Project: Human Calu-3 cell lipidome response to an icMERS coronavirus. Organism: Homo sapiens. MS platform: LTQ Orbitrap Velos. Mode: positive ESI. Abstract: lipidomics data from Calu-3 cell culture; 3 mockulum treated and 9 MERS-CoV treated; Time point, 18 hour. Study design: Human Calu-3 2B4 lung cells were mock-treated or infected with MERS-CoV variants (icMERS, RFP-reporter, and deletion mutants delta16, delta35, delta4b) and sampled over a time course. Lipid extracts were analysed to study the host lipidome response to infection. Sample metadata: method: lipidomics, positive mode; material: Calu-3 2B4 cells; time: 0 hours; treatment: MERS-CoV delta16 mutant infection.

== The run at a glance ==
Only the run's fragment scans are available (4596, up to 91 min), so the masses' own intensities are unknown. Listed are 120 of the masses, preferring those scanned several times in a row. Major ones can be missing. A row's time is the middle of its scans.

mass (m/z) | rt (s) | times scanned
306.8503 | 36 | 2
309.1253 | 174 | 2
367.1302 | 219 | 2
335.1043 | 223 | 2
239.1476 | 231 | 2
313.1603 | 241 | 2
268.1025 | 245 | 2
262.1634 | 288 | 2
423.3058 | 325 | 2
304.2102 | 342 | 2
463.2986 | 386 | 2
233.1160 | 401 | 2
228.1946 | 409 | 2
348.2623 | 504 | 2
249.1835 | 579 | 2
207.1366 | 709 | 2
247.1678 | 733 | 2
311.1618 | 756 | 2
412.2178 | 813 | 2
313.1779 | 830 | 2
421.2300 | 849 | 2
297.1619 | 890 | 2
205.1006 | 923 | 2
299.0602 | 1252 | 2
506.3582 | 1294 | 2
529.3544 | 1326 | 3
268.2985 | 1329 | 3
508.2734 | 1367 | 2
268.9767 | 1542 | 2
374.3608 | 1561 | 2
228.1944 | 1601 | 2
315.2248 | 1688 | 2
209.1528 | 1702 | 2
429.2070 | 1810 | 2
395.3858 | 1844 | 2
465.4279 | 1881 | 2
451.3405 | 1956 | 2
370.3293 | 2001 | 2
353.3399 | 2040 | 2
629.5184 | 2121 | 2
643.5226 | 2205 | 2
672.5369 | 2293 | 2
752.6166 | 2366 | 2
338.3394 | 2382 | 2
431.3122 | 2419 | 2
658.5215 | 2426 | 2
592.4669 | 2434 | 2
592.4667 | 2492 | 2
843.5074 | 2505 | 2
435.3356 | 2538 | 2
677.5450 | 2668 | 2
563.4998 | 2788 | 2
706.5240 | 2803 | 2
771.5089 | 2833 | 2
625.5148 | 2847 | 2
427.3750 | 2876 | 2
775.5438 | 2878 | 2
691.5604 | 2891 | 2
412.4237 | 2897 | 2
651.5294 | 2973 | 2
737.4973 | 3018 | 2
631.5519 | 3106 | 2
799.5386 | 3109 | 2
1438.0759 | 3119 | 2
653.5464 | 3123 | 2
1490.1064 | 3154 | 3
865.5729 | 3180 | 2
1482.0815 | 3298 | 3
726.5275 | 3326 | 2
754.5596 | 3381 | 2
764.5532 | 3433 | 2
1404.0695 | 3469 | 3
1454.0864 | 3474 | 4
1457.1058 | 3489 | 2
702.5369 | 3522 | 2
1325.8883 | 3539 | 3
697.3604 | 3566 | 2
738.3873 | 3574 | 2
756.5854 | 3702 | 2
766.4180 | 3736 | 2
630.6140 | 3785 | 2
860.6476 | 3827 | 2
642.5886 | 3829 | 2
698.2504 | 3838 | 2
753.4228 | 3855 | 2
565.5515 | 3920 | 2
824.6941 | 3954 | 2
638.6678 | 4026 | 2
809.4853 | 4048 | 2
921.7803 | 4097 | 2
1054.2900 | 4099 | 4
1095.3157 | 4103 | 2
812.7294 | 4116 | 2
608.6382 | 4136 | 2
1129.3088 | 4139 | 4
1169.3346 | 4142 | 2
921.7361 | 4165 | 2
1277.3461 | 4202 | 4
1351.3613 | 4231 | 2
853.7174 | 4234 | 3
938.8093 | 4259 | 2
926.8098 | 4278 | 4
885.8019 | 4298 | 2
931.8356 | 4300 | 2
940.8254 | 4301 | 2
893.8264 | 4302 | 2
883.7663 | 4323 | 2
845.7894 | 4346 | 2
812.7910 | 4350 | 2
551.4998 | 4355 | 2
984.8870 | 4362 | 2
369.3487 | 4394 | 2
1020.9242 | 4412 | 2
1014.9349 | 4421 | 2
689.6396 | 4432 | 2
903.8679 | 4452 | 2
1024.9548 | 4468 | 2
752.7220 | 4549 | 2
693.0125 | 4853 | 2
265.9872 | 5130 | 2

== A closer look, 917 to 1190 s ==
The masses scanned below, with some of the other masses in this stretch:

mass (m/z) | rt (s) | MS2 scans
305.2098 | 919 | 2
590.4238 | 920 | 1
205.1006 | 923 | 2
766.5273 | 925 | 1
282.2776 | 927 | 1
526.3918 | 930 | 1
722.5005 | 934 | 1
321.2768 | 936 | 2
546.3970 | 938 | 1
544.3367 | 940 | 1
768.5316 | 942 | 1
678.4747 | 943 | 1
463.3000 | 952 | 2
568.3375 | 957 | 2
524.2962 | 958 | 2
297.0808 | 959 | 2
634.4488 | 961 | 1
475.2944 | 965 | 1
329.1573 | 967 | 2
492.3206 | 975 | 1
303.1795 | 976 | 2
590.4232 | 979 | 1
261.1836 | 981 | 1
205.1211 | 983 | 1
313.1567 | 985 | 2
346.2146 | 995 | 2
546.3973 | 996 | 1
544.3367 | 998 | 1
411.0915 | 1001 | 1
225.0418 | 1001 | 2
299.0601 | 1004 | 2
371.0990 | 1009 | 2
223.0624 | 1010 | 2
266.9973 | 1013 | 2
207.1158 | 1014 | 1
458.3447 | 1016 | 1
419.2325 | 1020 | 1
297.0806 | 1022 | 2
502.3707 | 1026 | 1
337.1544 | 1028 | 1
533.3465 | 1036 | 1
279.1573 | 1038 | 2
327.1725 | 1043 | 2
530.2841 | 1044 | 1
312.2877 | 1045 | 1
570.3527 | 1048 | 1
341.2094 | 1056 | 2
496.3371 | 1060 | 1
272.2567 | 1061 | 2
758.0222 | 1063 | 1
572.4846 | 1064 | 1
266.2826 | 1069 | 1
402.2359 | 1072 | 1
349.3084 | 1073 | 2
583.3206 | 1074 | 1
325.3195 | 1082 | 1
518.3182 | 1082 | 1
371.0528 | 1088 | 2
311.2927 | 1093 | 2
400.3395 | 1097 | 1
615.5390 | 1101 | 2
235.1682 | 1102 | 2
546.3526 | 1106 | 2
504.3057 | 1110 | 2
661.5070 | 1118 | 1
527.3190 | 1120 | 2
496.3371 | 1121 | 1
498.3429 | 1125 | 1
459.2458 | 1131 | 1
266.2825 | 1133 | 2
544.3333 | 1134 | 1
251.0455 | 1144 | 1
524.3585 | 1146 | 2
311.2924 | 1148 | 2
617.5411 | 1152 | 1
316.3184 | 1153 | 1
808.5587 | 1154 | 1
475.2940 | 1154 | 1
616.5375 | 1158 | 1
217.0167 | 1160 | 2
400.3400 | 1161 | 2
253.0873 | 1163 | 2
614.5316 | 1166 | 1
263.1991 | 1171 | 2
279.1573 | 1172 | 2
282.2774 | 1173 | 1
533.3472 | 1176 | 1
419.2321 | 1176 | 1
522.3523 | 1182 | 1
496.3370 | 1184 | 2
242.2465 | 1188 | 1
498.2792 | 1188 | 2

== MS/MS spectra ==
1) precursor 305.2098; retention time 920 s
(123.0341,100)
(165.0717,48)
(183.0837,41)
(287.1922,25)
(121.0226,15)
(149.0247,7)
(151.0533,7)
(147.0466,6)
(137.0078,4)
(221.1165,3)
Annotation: Composition C19H29O3+; not identified further. A better scan would help confirm this. Much of the strong signal is not assigned to this ion.

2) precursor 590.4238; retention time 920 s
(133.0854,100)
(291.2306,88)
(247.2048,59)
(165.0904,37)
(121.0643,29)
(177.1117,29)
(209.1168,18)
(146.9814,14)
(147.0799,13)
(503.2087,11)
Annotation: Tentatively CCCCCCCCCc1ccc(OCCOCCOCCOCCOCCOCCOCCOCCO)cc1 or a related isomer (C31H56O9, [M+NH4]+). (p = 0.52). Likely class: Phenol ethers.
Candidates for C31H56O9 [M+NH4]+, with the chance of each:
- CCCCCCCCCc1ccc(OCCOCCOCCOCCOCCOCCOCCOCCO)cc1: 0.40
- CCCCCCC(C)(C)c1ccc(OCCOCCOCCOCCOCCOCCOCCOCCO)cc1: 0.08
- CCCCC(CCCC)c1ccc(OCCOCCOCCOCCOCCOCCOCCOCCO)cc1: 0.04
- CCC(C)CCC(CC)c1ccc(OCCOCCOCCOCCOCCOCCOCCOCCO)cc1: 0.04
- none of these: 0.44
Peaks:
- 121.0643 C8H9O+
- 147.0799 C10H11O+
- 165.0904 C10H13O2+
- 209.1168 C12H17O3+
- 247.2048 C17H27O+
- 291.2306 C19H31O2+

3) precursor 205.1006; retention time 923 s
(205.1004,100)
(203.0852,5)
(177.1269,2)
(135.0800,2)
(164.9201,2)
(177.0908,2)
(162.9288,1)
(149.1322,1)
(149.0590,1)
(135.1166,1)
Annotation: No annotation.

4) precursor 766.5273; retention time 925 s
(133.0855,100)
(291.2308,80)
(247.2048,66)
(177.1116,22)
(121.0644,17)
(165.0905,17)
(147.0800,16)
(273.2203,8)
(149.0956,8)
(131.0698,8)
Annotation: Tentatively CCCCCCCCCc1ccc(OCCOCCOCCOCCOCCOCCOCCOCCOCCOCCOCCOCCO)cc1 or a related isomer (C39H72O13, [M+NH4]+). (p = 0.53). Likely class: Phenol ethers.
Candidates for C39H72O13 [M+NH4]+, with the chance of each:
- CCCCCCCCCc1ccc(OCCOCCOCCOCCOCCOCCOCCOCCOCCOCCOCCOCCO)cc1: 0.36
- CCC(C)CCC(CC)c1ccc(OCCOCCOCCOCCOCCOCCOCCOCCOCCOCCOCCOCCO)cc1: 0.04
- CCCCCCC(C)(C)c1ccc(OCCOCCOCCOCCOCCOCCOCCOCCOCCOCCOCCOCCO)cc1: 0.03
- none of these: 0.57
Peaks:
- 121.0644 C8H9O+
- 131.0698 C6H11O3+
- 133.0855 C6H13O3+
- 147.0800 C10H11O+
- 149.0956 C10H13O+
- 165.0905 C10H13O2+
- 177.1116 C8H17O4+
- 247.2048 C17H27O+
- 273.2203 C19H29O+
- 291.2308 C19H31O2+

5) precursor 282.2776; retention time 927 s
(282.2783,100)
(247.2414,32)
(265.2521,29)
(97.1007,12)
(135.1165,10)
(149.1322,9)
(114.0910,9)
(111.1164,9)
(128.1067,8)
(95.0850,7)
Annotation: A weak lead: FA 18:1 amide, C18H35NO, [M+H]+. (p = 0.61).
Peaks:
- 95.0850 C7H11+
- 97.1007 C7H13+
- 111.1164 C8H15+
- 114.0910 C6H12NO+
- 128.1067 C7H14NO+
- 135.1165 C10H15+
- 149.1322 C11H17+
- 247.2414 C18H31+ (loss of H2O + NH3)
- 265.2521 C18H33O+ (loss of NH3)
- 282.2783 C18H36NO+ precursor

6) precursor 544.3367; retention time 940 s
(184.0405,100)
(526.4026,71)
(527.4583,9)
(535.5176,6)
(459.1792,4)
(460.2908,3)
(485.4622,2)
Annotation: Tentative composition C28H51NO7P+. A better scan would help confirm this.

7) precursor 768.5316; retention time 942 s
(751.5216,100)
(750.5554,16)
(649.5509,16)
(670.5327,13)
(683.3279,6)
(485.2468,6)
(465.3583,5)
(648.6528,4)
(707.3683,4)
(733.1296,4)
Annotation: Tentative composition C39H76NO13+. The selected precursor is its M+2 isotope peak.

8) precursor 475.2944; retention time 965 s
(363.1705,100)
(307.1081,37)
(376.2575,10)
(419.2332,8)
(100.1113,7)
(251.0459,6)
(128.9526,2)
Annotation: C28H44O4P+; most likely C28H43O4P as [M+H]+. No structure assigned. (p = 0.98). Likely class: Organic phosphoric acids and derivatives.
Candidates for C28H43O4P [M+H]+, with the chance of each:
- bis(2,4-ditert-butylphenyl) hydrogen phosphate, CC(C)(C)c1ccc(OP(=O)(O)Oc2ccc(C(C)(C)C)cc2C(C)(C)C)c(C(C)(C)C)c1: 0.35
- none of these: 0.65
Peaks:
- 251.0459 C12H12O4P+
- 307.1081 C16H20O4P+
- 363.1705 C20H28O4P+
- 419.2332 C24H36O4P+ (loss of C4H8)

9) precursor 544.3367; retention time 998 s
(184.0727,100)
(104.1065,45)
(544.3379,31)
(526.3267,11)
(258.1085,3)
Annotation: [M+H]+ of LPC 20:4, C28H50NO7P (rule-based lipid annotation).
Peaks:
- 104.1065 C5H14NO+
- 184.0727 C5H15NO4P+
- 526.3267 C28H49NO6P+ (loss of H2O)
- 544.3379 C28H51NO7P+ precursor

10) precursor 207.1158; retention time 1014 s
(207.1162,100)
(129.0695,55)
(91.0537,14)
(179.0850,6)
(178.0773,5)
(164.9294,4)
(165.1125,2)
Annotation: Composition C16H15+; not identified further. (p = 1.00).
Peaks:
- 91.0537 C7H7+
- 129.0695 C10H9+ (loss of C6H6)
- 179.0850 C14H11+ (loss of C2H4)
- 207.1162 C16H15+ precursor

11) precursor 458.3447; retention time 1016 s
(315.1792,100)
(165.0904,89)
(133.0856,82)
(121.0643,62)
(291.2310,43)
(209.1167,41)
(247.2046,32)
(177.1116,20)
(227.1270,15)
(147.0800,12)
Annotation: C25H48NO6+; most likely C25H44O6 as [M+NH4]+. No structure assigned. (p = 1.00). Likely class: Benzene and substituted derivatives.
Candidates for C25H44O6 [M+NH4]+, with the chance of each:
- CCCCCCC(C)(C)c1ccc(OCCOCCOCCOCCOCCO)cc1: 0.43
- CCCCCCCCCc1ccc(OCCOCCOCCOCCOCCO)cc1: 0.11
- CCCCCC(C)(CC)c1ccc(OCCOCCOCCOCCOCCO)cc1: 0.04
- CCC(C)CCC(CC)c1ccc(OCCOCCOCCOCCOCCO)cc1: 0.04
- none of these: 0.38
Peaks:
- 121.0643 C8H9O+
- 147.0800 C10H11O+
- 165.0904 C10H13O2+
- 209.1167 C12H17O3+
- 227.1270 C12H19O4+
- 247.2046 C17H27O+
- 315.1792 C16H27O6+

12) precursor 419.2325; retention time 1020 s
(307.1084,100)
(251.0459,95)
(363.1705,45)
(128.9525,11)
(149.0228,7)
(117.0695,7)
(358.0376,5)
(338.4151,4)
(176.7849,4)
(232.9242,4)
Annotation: C24H36O4P+; most likely C24H35O4P as [M+H]+. No structure assigned. (p = 0.95). Likely class: Organic phosphoric acids and derivatives.
Candidates for C24H35O4P [M+H]+, with the chance of each:
- CC(C)(C)c1ccc(OP(=O)(O)Oc2ccccc2C(C)(C)C)c(C(C)(C)C)c1: 0.11
- CC(C)(C)c1ccc(OP(=O)(O)Oc2ccc(C(C)(C)C)cc2C(C)(C)C)cc1 (in silico): 0.05
- none of these: 0.84
Peaks:
- 117.0695 C9H9+
- 251.0459 C12H12O4P+
- 307.1084 C16H20O4P+
- 363.1705 C20H28O4P+ (loss of C4H8)

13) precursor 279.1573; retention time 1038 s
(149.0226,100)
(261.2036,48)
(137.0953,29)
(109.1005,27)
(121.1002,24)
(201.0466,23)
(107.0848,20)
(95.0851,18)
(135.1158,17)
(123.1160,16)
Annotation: C16H23O4+; most likely C16H22O4 as [M+H]+. No structure assigned. (p = 0.83). Likely class: Benzene and substituted derivatives.
Candidates for C16H22O4 [M+H]+, with the chance of each:
- Dibutyl phthalate, CCCCOC(=O)c1ccccc1C(=O)OCCCC: 0.09
- Octyl hydrogen phthalate, CCCCCCCCOC(=O)c1ccccc1C(=O)O: 0.03
- none of these: 0.88
Peaks:
- 95.0851 C7H11+
- 107.0848 C8H11+
- 109.1005 C8H13+
- 121.1002 C9H13+
- 123.1160 C9H15+
- 135.1158 C10H15+
- 137.0953 C9H13O+
- 149.0226 C8H5O3+

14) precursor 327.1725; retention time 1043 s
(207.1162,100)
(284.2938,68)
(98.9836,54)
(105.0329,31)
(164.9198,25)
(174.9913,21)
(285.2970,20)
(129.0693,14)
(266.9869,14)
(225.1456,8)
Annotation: Tentative composition C24H23O+.

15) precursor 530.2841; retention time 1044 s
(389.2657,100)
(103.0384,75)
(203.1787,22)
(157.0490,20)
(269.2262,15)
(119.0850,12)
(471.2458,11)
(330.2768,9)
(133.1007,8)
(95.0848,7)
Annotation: Composition C26H45NO8P+; not identified further. (p = 0.98). Likely class: Glycerophospholipids.
Peaks:
- 95.0848 C7H11+
- 103.0384 C4H7O3+
- 119.0850 C9H11+
- 133.1007 C10H13+
- 157.0490 C7H9O4+
- 203.1787 C15H23+
- 269.2262 C20H29+
- 330.2768 C22H36NO+
- 389.2657 C24H37O4+

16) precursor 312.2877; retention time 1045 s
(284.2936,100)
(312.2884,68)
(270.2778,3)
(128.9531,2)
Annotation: C19H38NO2+; most likely C19H37NO2 as [M+H]+. No structure assigned. (p = 0.73).
Candidates for C19H37NO2 [M+H]+, with the chance of each:
- N-formyloctadecanamide, CCCCCCCCCCCCCCCCCC(=O)NC=O: 0.22
- none of these: 0.78
Peaks:
- 284.2936 C18H38NO+ (loss of CO)
- 312.2884 C19H38NO2+ precursor

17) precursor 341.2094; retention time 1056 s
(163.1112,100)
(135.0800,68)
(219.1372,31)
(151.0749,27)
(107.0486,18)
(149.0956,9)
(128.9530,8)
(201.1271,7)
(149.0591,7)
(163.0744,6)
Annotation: C22H29O3+; most likely C22H28O3 as [M+H]+. No structure assigned. (p = 0.86).
Peaks:
- 107.0486 C7H7O+
- 135.0800 C9H11O+
- 149.0591 C9H9O2+
- 149.0956 C10H13O+
- 151.0749 C9H11O2+
- 163.0744 C10H11O2+
- 163.1112 C11H15O+
- 201.1271 C14H17O+
- 219.1372 C14H19O2+

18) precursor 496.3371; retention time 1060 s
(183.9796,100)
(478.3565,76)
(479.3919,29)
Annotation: Tentative composition C24H51NO7P+. Much of the strong signal is not assigned to this ion.

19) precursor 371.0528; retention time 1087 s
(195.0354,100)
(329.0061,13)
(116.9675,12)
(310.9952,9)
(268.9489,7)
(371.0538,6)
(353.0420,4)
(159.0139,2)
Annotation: Reads as metal adduct ion. A better scan would help confirm this. (p = 0.73)

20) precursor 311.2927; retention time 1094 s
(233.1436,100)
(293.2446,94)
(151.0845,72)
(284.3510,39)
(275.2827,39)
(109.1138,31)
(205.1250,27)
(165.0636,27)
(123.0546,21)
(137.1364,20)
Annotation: Tentative composition C20H39O2+. Much of the strong signal is not assigned to this ion.

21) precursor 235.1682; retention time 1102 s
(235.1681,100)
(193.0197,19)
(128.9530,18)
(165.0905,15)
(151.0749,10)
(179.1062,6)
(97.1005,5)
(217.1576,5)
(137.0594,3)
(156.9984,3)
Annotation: C15H23O2+; most likely C15H22O2 as [M+H]+. No structure assigned. (p = 0.91).
Peaks:
- 97.1005 C7H13+
- 137.0594 C8H9O2+ (loss of C7H14)
- 151.0749 C9H11O2+ (loss of C6H12)
- 165.0905 C10H13O2+ (loss of C5H10)
- 179.1062 C11H15O2+ (loss of C4H8)
- 217.1576 C15H21O+ (loss of H2O)
- 235.1681 C15H23O2+ precursor

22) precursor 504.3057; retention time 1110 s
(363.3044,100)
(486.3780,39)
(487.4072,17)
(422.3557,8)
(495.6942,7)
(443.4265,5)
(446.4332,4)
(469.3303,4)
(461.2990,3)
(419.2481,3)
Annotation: C25H47NO7P+; most likely C25H46NO7P as [M+H]+. No structure assigned. (p = 0.90) Likely class: Glycerophospholipids. A better scan would help confirm this.

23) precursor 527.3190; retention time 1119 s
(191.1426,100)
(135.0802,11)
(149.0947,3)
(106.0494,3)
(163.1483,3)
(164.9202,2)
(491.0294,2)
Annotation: Low-mass fragments fit 135.0802 C9H11O+. Formula candidates: C29H43N4O5+, score 0.08.

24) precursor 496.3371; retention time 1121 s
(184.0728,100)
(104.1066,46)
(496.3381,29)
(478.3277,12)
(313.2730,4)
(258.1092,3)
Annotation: Lipid: LPC 16:0 (C24H50NO7P, [M+H]+).
Peaks:
- 104.1066 C5H14NO+
- 184.0728 C5H15NO4P+
- 313.2730 C19H37O3+
- 478.3277 C24H49NO6P+ (loss of H2O)
- 496.3381 C24H51NO7P+ precursor

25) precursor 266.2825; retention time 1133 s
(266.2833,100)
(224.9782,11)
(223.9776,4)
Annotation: Tentative composition C18H36N+. A better scan would help confirm this.

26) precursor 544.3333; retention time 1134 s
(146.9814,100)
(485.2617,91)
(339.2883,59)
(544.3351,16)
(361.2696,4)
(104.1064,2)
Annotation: C26H52NNaO7P+; most likely C26H52NO7P as [M+Na]+. No structure assigned. (p = 0.99). Likely class: Glycerophospholipids.
Peaks:
- 146.9814 C2H5NaO4P+
- 339.2883 C21H39O3+
- 361.2696 C21H38NaO3+
- 485.2617 C23H43NaO7P+ (loss of C3H9N)
- 544.3351 C26H52NNaO7P+ precursor

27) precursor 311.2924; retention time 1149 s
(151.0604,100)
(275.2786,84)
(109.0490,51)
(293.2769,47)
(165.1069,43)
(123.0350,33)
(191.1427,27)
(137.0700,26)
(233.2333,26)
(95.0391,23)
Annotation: Tentative composition C20H39O2+. Much of the strong signal is not assigned to this ion.

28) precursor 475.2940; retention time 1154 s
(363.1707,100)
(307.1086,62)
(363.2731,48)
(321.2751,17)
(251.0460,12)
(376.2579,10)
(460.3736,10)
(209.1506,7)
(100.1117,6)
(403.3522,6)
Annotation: C28H44O4P+; most likely C28H43O4P as [M+H]+. No structure assigned. (p = 0.94). Likely class: Organic phosphoric acids and derivatives.
Candidates for C28H43O4P [M+H]+, with the chance of each:
- bis(2,4-ditert-butylphenyl) hydrogen phosphate, CC(C)(C)c1ccc(OP(=O)(O)Oc2ccc(C(C)(C)C)cc2C(C)(C)C)c(C(C)(C)C)c1: 0.34
- none of these: 0.66
Peaks:
- 251.0460 C12H12O4P+
- 307.1086 C16H20O4P+
- 363.1707 C20H28O4P+

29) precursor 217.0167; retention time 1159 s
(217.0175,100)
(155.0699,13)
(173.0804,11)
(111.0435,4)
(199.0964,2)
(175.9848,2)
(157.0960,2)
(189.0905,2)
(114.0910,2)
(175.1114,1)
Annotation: Low-mass fragments fit 111.0435 C6H7O2+.

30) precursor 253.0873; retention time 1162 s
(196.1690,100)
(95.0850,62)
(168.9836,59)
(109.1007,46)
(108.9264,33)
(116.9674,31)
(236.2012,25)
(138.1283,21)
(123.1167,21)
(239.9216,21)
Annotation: Low-mass fragments fit 123.1167 C9H15+, 109.1007 C8H13+, 95.0850 C7H11+.

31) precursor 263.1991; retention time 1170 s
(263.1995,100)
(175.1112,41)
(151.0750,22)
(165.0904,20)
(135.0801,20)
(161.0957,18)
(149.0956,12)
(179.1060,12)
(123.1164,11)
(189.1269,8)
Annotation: Composition C17H27O2+; not identified further. (p = 0.99).
Peaks:
- 123.1164 C9H15+
- 135.0801 C9H11O+
- 149.0956 C10H13O+
- 151.0750 C9H11O2+
- 161.0957 C11H13O+
- 165.0904 C10H13O2+ (loss of C7H14)
- 175.1112 C12H15O+ (loss of C5H12O)
- 179.1060 C11H15O2+ (loss of C6H12)
- 189.1269 C13H17O+ (loss of C4H10O)
- 263.1995 C17H27O2+ precursor

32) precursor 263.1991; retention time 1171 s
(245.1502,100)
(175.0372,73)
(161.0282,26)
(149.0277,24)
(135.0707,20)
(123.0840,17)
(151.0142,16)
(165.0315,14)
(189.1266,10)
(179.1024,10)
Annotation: Composition C17H27O2+; not identified further. A better scan would help confirm this. Much of the strong signal is not assigned to this ion.

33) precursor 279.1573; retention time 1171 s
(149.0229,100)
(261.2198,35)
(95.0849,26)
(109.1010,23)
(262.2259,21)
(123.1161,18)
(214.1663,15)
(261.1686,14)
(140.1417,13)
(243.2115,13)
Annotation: C16H23O4+; most likely C16H22O4 as [M+H]+. No structure assigned. (p = 0.88). Likely class: Benzene and substituted derivatives.
Candidates for C16H22O4 [M+H]+, with the chance of each:
- Dibutyl phthalate, CCCCOC(=O)c1ccccc1C(=O)OCCCC: 0.09
- Octyl hydrogen phthalate, CCCCCCCCOC(=O)c1ccccc1C(=O)O: 0.04
- Diisobutyl phthalate, CC(C)COC(=O)c1ccccc1C(=O)OCC(C)C: 0.03
- none of these: 0.84
Peaks:
- 95.0849 C7H11+
- 109.1010 C8H13+
- 123.1161 C9H15+
- 149.0229 C8H5O3+

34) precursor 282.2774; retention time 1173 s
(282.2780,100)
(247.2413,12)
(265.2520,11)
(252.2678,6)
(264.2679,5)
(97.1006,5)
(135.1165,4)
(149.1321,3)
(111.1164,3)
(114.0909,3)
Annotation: A weak lead: FA 18:1 amide, C18H35NO, [M+H]+. (p = 0.54).
Peaks:
- 97.1006 C7H13+
- 111.1164 C8H15+
- 114.0909 C6H12NO+
- 135.1165 C10H15+
- 149.1321 C11H17+
- 247.2413 C18H31+ (loss of H2O + NH3)
- 252.2678 C17H34N+ (loss of CH2O)
- 264.2679 C18H34N+ (loss of H2O)
- 265.2520 C18H33O+ (loss of NH3)
- 282.2780 C18H36NO+ precursor

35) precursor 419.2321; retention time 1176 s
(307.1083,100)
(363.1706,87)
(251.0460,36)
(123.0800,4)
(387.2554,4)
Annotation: Tentatively CC(C)(C)c1ccc(OP(=O)(O)Oc2ccccc2C(C)(C)C)c(C(C)(C)C)c1 or a related isomer (C24H35O4P, [M+H]+). (p = 0.50). Likely class: Organic phosphoric acids and derivatives.
Candidates for C24H35O4P [M+H]+, with the chance of each:
- CC(C)(C)c1ccc(OP(=O)(O)Oc2ccccc2C(C)(C)C)c(C(C)(C)C)c1: 0.13
- CC(C)(C)c1ccc(OP(=O)(O)Oc2ccc(C(C)(C)C)cc2C(C)(C)C)cc1 (in silico): 0.05
- none of these: 0.82
Peaks:
- 123.0800 C8H11O+
- 251.0460 C12H12O4P+
- 307.1083 C16H20O4P+
- 363.1706 C20H28O4P+ (loss of C4H8)

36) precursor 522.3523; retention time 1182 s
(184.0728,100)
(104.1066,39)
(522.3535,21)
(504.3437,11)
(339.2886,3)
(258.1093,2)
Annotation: LPC 18:1, C26H52NO7P, [M+H]+; lysophosphatidylcholine by its class-specific fragments.
Peaks:
- 104.1066 C5H14NO+
- 184.0728 C5H15NO4P+
- 504.3437 C26H51NO6P+ (loss of H2O)
- 522.3535 C26H53NO7P+ precursor

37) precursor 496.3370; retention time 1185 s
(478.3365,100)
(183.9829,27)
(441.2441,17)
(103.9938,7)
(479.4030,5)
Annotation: Composition C24H51NO7P+; not identified further. A better scan would help confirm this. Much of the strong signal is not assigned to this ion.

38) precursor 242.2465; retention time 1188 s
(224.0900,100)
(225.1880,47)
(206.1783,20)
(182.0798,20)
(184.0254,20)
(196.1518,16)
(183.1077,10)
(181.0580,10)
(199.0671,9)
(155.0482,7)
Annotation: Tentative composition C15H32NO+. A better scan would help confirm this. Much of the strong signal is not assigned to this ion.

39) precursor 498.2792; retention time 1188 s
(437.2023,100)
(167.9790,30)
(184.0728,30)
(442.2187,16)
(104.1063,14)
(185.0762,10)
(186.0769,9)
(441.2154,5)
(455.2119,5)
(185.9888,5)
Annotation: Neutral losses: C4H8 to 442.2187. Low-mass fragments fit 104.1063 C5H14NO+.

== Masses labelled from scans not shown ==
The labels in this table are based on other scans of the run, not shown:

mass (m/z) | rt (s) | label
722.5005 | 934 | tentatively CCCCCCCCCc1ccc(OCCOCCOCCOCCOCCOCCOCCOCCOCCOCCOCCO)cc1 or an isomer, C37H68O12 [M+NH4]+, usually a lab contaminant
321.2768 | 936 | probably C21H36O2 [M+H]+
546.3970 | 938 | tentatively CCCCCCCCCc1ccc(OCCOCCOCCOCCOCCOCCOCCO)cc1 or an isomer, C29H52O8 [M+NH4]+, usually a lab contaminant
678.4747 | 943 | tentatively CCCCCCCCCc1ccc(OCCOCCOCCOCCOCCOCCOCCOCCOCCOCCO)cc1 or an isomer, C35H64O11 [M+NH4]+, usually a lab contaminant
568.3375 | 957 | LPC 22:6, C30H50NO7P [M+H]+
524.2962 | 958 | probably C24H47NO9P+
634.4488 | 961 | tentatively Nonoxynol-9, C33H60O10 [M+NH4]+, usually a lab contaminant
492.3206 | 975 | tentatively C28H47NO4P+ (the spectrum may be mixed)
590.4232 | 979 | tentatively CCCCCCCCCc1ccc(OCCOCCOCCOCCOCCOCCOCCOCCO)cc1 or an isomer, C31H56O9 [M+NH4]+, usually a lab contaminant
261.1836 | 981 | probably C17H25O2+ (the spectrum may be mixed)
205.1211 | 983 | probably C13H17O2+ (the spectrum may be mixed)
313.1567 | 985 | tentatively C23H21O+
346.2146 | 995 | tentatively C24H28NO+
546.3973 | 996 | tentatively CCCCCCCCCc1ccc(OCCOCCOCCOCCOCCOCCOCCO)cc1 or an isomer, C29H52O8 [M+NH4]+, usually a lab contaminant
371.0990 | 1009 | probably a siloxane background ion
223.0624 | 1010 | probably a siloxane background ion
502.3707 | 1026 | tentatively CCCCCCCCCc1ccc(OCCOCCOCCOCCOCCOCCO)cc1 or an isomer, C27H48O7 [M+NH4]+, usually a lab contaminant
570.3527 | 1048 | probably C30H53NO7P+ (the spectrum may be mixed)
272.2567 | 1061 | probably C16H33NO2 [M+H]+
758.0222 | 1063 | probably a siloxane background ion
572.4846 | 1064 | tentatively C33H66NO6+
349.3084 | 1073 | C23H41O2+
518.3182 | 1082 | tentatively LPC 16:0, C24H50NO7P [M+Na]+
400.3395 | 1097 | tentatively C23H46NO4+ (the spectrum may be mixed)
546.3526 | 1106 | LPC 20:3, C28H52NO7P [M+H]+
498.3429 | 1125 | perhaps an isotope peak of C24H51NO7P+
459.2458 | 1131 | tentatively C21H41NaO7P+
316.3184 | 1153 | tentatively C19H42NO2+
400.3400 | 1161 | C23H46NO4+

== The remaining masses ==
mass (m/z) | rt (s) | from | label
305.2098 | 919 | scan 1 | probably C19H29O3+ (the spectrum may be mixed)
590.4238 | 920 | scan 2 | tentatively CCCCCCCCCc1ccc(OCCOCCOCCOCCOCCOCCOCCOCCO)cc1 or an isomer, C31H56O9 [M+NH4]+, usually a lab contaminant
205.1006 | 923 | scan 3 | no label
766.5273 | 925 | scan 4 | tentatively CCCCCCCCCc1ccc(OCCOCCOCCOCCOCCOCCOCCOCCOCCOCCOCCOCCO)cc1 or an isomer, C39H72O13 [M+NH4]+, usually a lab contaminant
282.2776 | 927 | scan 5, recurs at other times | tentatively FA 18:1 amide, C18H35NO [M+H]+, usually a lab contaminant (perhaps background, or a peak's tail)
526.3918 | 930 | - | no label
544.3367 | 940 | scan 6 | tentatively C28H51NO7P+
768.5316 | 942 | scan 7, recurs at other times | perhaps an isotope peak of C39H76NO13+ (perhaps background, or a peak's tail)
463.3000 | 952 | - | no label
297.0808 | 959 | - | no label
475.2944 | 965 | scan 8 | probably C28H43O4P [M+H]+
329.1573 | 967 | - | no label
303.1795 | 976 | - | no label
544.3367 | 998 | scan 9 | LPC 20:4, C28H50NO7P [M+H]+
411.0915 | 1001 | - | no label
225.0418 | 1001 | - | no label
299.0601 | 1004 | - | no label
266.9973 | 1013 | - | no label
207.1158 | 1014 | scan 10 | C16H15+
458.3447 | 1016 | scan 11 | probably C25H44O6 [M+NH4]+
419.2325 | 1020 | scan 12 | probably C24H35O4P [M+H]+
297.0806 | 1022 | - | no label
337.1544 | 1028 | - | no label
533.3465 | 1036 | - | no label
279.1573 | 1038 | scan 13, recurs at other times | probably C16H22O4 [M+H]+ (perhaps background, or a peak's tail)
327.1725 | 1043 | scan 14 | tentatively C24H23O+
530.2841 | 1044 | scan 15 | C26H45NO8P+
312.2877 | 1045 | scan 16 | probably C19H37NO2 [M+H]+
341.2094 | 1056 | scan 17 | probably C22H28O3 [M+H]+
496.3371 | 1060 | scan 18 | tentatively C24H51NO7P+ (the spectrum may be mixed)
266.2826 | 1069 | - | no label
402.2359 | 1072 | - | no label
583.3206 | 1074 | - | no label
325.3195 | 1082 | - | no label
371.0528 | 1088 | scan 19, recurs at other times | probably a metal adduct ion (perhaps background, or a peak's tail)
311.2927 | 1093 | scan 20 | tentatively C20H39O2+ (the spectrum may be mixed)
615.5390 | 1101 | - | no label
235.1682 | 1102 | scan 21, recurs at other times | probably C15H22O2 [M+H]+ (perhaps background, or a peak's tail)
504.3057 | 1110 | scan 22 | probably C25H46NO7P [M+H]+
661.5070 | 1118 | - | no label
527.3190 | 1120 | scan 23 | no label
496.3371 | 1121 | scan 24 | LPC 16:0, C24H50NO7P [M+H]+
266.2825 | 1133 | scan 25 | tentatively C18H36N+
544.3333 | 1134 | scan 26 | probably C26H52NO7P [M+Na]+
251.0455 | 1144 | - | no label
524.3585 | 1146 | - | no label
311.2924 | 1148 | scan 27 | tentatively C20H39O2+ (the spectrum may be mixed)
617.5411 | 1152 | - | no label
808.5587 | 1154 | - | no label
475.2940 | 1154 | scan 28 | probably C28H43O4P [M+H]+
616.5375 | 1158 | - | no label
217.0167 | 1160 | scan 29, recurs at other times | no label (perhaps background, or a peak's tail)
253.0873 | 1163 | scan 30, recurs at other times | no label (perhaps background, or a peak's tail)
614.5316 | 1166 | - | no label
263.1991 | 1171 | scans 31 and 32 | C17H27O2+
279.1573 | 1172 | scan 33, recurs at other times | probably C16H22O4 [M+H]+ (perhaps background, or a peak's tail)
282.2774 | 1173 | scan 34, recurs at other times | tentatively FA 18:1 amide, C18H35NO [M+H]+, usually a lab contaminant (perhaps background, or a peak's tail)
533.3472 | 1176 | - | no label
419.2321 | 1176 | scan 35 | tentatively CC(C)(C)c1ccc(OP(=O)(O)Oc2ccccc2C(C)(C)C)c(C(C)(C)C)c1 or an isomer, C24H35O4P [M+H]+, usually a lab contaminant
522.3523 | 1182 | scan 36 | LPC 18:1, C26H52NO7P [M+H]+
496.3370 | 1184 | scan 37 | probably C24H51NO7P+ (the spectrum may be mixed)
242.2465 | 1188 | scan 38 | tentatively C15H32NO+ (the spectrum may be mixed)
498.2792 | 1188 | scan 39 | no label